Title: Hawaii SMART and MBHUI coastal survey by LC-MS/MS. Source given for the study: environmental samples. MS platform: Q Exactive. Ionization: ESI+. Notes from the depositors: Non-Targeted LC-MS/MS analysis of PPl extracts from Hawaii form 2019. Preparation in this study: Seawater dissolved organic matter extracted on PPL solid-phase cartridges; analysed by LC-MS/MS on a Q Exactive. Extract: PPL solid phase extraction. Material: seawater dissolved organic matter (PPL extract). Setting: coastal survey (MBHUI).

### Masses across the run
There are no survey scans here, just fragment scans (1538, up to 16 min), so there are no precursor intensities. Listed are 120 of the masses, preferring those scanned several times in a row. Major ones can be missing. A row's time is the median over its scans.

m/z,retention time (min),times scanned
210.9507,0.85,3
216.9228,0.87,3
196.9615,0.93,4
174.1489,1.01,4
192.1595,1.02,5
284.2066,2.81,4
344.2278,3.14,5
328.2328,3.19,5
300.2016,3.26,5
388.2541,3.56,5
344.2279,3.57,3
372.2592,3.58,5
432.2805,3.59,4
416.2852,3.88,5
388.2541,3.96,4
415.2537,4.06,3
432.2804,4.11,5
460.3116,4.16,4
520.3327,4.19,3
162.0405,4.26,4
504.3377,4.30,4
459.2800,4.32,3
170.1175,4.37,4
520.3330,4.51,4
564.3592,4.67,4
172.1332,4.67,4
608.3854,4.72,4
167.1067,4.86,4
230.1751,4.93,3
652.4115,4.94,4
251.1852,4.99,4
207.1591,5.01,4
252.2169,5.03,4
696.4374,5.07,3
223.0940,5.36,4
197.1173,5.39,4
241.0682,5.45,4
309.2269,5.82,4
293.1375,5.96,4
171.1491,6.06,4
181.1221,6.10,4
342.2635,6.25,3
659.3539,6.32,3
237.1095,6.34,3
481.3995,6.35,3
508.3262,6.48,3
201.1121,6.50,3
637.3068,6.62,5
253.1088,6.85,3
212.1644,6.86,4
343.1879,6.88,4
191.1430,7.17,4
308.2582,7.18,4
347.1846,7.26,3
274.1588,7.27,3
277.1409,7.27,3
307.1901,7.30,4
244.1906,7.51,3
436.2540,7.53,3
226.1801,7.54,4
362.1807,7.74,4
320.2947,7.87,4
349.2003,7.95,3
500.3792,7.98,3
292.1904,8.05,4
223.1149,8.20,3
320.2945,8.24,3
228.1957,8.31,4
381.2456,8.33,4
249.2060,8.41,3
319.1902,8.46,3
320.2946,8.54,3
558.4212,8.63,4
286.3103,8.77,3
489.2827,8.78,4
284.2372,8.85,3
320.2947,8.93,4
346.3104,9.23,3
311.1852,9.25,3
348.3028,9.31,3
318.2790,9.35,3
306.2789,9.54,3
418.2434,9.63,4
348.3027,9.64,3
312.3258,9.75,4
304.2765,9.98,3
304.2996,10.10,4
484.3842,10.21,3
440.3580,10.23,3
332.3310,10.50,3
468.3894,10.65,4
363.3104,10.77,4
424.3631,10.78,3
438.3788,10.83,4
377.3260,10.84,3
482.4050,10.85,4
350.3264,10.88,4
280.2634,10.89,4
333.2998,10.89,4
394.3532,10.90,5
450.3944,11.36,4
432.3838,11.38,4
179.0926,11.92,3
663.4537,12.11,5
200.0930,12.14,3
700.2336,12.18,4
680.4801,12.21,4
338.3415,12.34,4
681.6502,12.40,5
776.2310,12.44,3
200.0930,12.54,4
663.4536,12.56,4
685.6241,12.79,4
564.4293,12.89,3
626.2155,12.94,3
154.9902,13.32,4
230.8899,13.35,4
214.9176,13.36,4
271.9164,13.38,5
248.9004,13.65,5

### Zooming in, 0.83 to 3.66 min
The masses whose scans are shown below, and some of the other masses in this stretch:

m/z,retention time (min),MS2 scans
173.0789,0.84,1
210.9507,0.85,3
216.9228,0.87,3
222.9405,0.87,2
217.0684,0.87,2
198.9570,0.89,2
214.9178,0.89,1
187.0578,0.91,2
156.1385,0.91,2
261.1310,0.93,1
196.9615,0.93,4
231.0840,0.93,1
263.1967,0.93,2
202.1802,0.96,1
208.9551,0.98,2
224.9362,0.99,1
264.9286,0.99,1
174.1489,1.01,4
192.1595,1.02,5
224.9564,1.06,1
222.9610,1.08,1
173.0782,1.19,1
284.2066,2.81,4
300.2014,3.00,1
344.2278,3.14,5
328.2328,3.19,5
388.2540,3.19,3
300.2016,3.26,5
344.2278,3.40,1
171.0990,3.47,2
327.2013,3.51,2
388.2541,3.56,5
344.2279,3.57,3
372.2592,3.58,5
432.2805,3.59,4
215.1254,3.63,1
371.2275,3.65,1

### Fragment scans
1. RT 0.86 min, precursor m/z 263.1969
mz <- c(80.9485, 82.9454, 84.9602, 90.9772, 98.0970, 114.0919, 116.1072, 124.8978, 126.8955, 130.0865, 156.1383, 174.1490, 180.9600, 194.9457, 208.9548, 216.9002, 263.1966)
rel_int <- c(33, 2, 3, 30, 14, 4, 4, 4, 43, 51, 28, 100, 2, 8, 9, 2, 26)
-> Likely formula C12H26N2O4 ([M+H]+, ion C12H27N2O4+).
Fragment ions:
98.0970: C6H12N+
114.0919: C6H12NO+
130.0865: C6H12NO2+
156.1383: C9H18NO+
174.1490: C9H20NO2+ loss of C3H7NO2
263.1966: precursor

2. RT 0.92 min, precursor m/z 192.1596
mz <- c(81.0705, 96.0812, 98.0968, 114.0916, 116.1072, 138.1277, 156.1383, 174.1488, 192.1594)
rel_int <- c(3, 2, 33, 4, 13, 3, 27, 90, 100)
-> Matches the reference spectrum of Triisopropanolamine. Formula C9H21NO3, ion [M+H]+, structure CC(O)CN(CC(C)O)CC(C)O.
Fragment ions:
81.0705: C6H9+
96.0812: C6H10N+
98.0968: C6H12N+
114.0916: C6H12NO+
116.1072: C6H14NO+ loss of C3H8O2
138.1277: C9H16N+ loss of 3 H2O
156.1383: C9H18NO+ loss of 2 H2O
174.1488: C9H20NO2+ loss of H2O
192.1594: precursor

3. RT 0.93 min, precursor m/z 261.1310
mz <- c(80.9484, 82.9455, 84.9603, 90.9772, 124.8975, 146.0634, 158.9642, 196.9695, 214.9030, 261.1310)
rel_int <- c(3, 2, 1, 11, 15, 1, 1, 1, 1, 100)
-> Reads as inorganic or metal-containing ion.

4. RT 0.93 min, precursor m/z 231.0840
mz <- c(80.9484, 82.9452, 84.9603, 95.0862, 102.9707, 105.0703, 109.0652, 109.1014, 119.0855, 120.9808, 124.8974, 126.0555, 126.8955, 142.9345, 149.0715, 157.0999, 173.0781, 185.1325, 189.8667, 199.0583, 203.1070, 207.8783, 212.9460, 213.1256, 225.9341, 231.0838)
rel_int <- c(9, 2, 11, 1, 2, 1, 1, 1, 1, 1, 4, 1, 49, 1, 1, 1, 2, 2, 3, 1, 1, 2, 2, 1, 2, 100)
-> Reads as inorganic or metal-containing ion.

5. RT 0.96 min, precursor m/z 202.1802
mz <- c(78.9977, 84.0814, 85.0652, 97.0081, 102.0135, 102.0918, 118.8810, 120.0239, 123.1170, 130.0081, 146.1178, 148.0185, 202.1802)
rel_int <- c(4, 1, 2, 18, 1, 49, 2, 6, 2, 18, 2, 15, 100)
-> Composition C11H24NO2+; not identified further.

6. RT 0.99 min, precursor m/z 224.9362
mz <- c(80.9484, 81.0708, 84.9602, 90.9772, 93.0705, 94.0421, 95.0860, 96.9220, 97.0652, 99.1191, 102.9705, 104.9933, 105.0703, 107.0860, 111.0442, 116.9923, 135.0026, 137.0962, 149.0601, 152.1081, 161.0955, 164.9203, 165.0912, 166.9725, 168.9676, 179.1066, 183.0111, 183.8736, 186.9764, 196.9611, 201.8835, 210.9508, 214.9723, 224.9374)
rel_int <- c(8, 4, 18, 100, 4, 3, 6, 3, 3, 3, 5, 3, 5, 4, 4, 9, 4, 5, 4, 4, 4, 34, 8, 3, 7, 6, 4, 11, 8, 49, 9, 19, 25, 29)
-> No annotation.

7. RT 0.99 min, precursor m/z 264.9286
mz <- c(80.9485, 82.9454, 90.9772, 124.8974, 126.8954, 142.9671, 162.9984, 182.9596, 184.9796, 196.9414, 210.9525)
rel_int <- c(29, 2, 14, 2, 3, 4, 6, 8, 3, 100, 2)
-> Reads as inorganic or metal-containing ion.

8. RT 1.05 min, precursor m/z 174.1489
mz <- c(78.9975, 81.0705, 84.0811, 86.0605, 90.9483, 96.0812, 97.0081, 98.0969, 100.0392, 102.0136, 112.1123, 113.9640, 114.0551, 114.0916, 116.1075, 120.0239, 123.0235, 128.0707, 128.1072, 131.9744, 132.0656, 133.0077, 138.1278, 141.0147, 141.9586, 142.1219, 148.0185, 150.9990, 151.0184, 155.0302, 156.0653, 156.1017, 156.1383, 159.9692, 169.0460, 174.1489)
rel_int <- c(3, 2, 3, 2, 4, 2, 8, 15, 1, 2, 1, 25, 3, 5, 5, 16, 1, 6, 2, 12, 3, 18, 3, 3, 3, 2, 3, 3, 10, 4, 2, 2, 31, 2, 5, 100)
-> Appears at about the same time as scan 2, and the two masses fit one molecule, C9H21NO3, as [M+H]+ there and [M+H-H2O]+ here. The ion is then C9H20NO2+.

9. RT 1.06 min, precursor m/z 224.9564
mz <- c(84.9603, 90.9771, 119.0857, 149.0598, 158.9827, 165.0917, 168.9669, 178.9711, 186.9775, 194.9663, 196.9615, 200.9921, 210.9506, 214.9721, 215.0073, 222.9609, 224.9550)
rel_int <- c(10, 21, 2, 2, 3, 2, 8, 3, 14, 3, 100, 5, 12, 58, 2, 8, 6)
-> Reads as inorganic or metal-containing ion.

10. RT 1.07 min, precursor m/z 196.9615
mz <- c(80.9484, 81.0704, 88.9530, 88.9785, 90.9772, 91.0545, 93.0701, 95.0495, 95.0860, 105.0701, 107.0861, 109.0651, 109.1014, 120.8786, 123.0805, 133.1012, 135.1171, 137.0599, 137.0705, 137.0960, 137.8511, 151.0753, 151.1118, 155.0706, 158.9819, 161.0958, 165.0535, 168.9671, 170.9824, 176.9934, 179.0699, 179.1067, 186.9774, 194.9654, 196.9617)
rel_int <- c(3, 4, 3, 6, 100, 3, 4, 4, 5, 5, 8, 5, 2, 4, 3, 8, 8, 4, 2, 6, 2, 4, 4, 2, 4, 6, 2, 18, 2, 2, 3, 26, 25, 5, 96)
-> Losses from the precursor: CO to 168.9671.

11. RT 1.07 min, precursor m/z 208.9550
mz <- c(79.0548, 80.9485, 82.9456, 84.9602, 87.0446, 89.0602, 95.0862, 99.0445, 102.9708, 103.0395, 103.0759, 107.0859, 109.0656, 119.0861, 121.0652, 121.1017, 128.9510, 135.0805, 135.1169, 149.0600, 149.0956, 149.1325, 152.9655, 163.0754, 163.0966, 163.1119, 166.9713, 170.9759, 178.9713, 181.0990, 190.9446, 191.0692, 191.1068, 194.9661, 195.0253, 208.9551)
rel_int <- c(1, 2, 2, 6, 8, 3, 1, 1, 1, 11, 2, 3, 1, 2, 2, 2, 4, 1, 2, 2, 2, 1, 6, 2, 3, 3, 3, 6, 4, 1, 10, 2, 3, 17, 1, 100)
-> Reads as inorganic or metal-containing ion. This scan alone may not settle the call.

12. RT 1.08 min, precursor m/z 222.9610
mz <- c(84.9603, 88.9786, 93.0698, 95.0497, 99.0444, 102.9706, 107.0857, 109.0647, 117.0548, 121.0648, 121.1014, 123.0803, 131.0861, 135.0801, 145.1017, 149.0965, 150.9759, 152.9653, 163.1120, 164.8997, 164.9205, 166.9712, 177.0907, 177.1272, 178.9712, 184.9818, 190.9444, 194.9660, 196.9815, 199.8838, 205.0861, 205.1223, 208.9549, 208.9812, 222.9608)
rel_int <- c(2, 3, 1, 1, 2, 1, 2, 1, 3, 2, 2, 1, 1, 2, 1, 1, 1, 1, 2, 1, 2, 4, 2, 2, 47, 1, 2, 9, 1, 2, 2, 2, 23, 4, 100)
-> Losses from the precursor: CO to 194.9660, CO2 to 178.9712.

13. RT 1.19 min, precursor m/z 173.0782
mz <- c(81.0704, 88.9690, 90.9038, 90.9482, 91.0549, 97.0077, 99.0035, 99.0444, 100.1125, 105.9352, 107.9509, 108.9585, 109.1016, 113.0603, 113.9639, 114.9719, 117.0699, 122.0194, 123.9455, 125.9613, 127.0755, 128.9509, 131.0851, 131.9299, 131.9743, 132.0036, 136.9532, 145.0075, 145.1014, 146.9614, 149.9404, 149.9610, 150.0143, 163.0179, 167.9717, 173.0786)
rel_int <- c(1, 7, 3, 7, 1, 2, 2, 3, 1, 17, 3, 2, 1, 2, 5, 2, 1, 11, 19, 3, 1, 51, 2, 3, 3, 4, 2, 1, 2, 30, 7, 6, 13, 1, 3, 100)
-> Reads as inorganic or metal-containing ion. This scan alone may not settle the call.

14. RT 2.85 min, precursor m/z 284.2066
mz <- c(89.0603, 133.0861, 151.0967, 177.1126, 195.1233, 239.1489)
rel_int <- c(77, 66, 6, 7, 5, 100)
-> Tentatively 3,6,9,12,15-Pentaoxaheptadecan-1-ol, CCOCCOCCOCCOCCOCCO (C12H26O6, [M+NH4]+). Class: Organooxygen compounds.
Possible structures for C12H26O6 [M+NH4]+ (probability):
3,6,9,12,15-Pentaoxaheptadecan-1-ol, CCOCCOCCOCCOCCOCCO, p=55%
none of these, p=45%
Fragment ions:
89.0603: C4H9O2+
133.0861: C6H13O3+
151.0967: C6H15O4+
195.1233: C8H19O5+ loss of C4H11NO
239.1489: C10H23O6+ loss of C2H7N

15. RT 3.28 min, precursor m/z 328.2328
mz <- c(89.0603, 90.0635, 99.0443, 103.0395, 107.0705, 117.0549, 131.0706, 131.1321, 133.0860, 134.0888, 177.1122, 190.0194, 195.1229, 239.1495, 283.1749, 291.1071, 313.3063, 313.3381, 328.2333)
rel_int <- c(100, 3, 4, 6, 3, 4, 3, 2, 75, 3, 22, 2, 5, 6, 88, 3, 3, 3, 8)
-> Tentatively CCOCCOCCOCCOCCOCCOCCO (C14H30O7, [M+NH4]+). Class: Organooxygen compounds.
Possible structures for C14H30O7 [M+NH4]+ (probability):
CCOCCOCCOCCOCCOCCOCCO, p=62%
none of these, p=38%
Fragment ions:
89.0603: C4H9O2+
99.0443: C5H7O2+
103.0395: C4H7O3+
133.0860: C6H13O3+
177.1122: C8H17O4+
195.1229: C8H19O5+
239.1495: C10H23O6+ loss of C4H11NO
328.2333: precursor

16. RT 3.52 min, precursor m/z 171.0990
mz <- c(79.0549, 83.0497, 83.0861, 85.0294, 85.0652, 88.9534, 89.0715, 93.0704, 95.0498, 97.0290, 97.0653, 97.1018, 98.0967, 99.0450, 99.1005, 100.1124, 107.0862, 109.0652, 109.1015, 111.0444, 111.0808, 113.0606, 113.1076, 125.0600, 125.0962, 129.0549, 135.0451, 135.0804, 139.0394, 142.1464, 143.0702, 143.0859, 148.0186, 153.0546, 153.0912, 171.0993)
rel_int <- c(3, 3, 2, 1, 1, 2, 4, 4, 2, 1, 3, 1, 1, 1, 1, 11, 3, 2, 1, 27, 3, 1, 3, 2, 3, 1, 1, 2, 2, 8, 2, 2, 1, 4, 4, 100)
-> Fragments with one fitting formula: 125.0600 C7H9O2+, 113.1076 C6H13N2+, 111.0444 C6H7O2+, 97.0653 C6H9O+, 95.0498 C6H7O+.

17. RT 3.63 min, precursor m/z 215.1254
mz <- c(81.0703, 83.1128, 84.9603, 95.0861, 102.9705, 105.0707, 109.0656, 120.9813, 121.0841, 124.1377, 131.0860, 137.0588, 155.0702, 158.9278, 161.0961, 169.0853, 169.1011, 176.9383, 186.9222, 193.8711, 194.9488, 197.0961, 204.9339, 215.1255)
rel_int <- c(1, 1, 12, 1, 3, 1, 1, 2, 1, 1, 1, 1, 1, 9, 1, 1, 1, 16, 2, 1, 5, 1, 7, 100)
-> Reads as inorganic or metal-containing ion.

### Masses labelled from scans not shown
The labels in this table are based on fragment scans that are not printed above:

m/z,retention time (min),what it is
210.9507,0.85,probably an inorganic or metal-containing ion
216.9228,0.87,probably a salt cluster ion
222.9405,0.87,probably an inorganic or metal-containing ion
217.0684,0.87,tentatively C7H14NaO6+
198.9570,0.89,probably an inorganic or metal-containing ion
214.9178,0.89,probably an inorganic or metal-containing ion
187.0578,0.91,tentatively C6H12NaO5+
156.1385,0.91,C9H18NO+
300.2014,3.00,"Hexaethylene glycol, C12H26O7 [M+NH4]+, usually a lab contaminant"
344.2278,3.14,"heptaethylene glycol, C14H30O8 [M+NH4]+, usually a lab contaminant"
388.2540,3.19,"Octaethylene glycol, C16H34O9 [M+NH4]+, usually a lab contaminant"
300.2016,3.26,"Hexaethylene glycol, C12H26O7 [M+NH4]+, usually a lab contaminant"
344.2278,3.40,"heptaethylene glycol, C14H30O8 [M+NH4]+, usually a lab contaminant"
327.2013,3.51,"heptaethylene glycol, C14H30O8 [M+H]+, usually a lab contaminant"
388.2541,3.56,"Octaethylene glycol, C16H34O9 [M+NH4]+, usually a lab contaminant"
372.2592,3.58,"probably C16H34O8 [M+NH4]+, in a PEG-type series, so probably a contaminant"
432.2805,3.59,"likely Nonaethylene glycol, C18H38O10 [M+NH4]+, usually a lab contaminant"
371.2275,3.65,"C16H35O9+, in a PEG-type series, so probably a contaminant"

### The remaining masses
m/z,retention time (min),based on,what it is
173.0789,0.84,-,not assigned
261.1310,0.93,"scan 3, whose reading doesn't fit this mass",not assigned
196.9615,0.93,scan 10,not assigned
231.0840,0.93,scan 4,probably an inorganic or metal-containing ion
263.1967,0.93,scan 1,probably C12H26N2O4 [M+H]+
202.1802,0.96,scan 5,probably C11H24NO2+
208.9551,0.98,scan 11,probably an inorganic or metal-containing ion
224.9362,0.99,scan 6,not assigned
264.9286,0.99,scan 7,probably an inorganic or metal-containing ion
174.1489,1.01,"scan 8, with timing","probably [M+H-H2O]+ of the molecule that gives 192.1595 (putatively Triisopropanolamine), usually a lab contaminant"
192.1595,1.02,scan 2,"putatively Triisopropanolamine, C9H21NO3 [M+H]+, usually a lab contaminant"
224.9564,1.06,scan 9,probably an inorganic or metal-containing ion
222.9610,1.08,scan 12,not assigned
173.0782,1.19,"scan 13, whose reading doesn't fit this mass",not assigned
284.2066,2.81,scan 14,"tentatively 3,6,9,12,15-Pentaoxaheptadecan-1-ol, C12H26O6 [M+NH4]+, usually a lab contaminant"
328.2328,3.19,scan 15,"tentatively CCOCCOCCOCCOCCOCCOCCO, C14H30O7 [M+NH4]+, usually a lab contaminant"
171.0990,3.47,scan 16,not assigned
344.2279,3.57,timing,"probably [M+NH4]+ of the molecule that gives 327.2013 (heptaethylene glycol), usually a lab contaminant"
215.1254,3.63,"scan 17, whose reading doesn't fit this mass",not assigned

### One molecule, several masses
- At 1.02 min, 2 masses probably come from one molecule, putatively Triisopropanolamine (C9H21NO3), usually a lab contaminant: 192.1595 [M+H]+ and 174.1489 [M+H-H2O]+.
- At 3.51 min, 2 masses probably come from one molecule, heptaethylene glycol (C14H30O8), usually a lab contaminant: 327.2013 [M+H]+ and 344.2279 [M+NH4]+.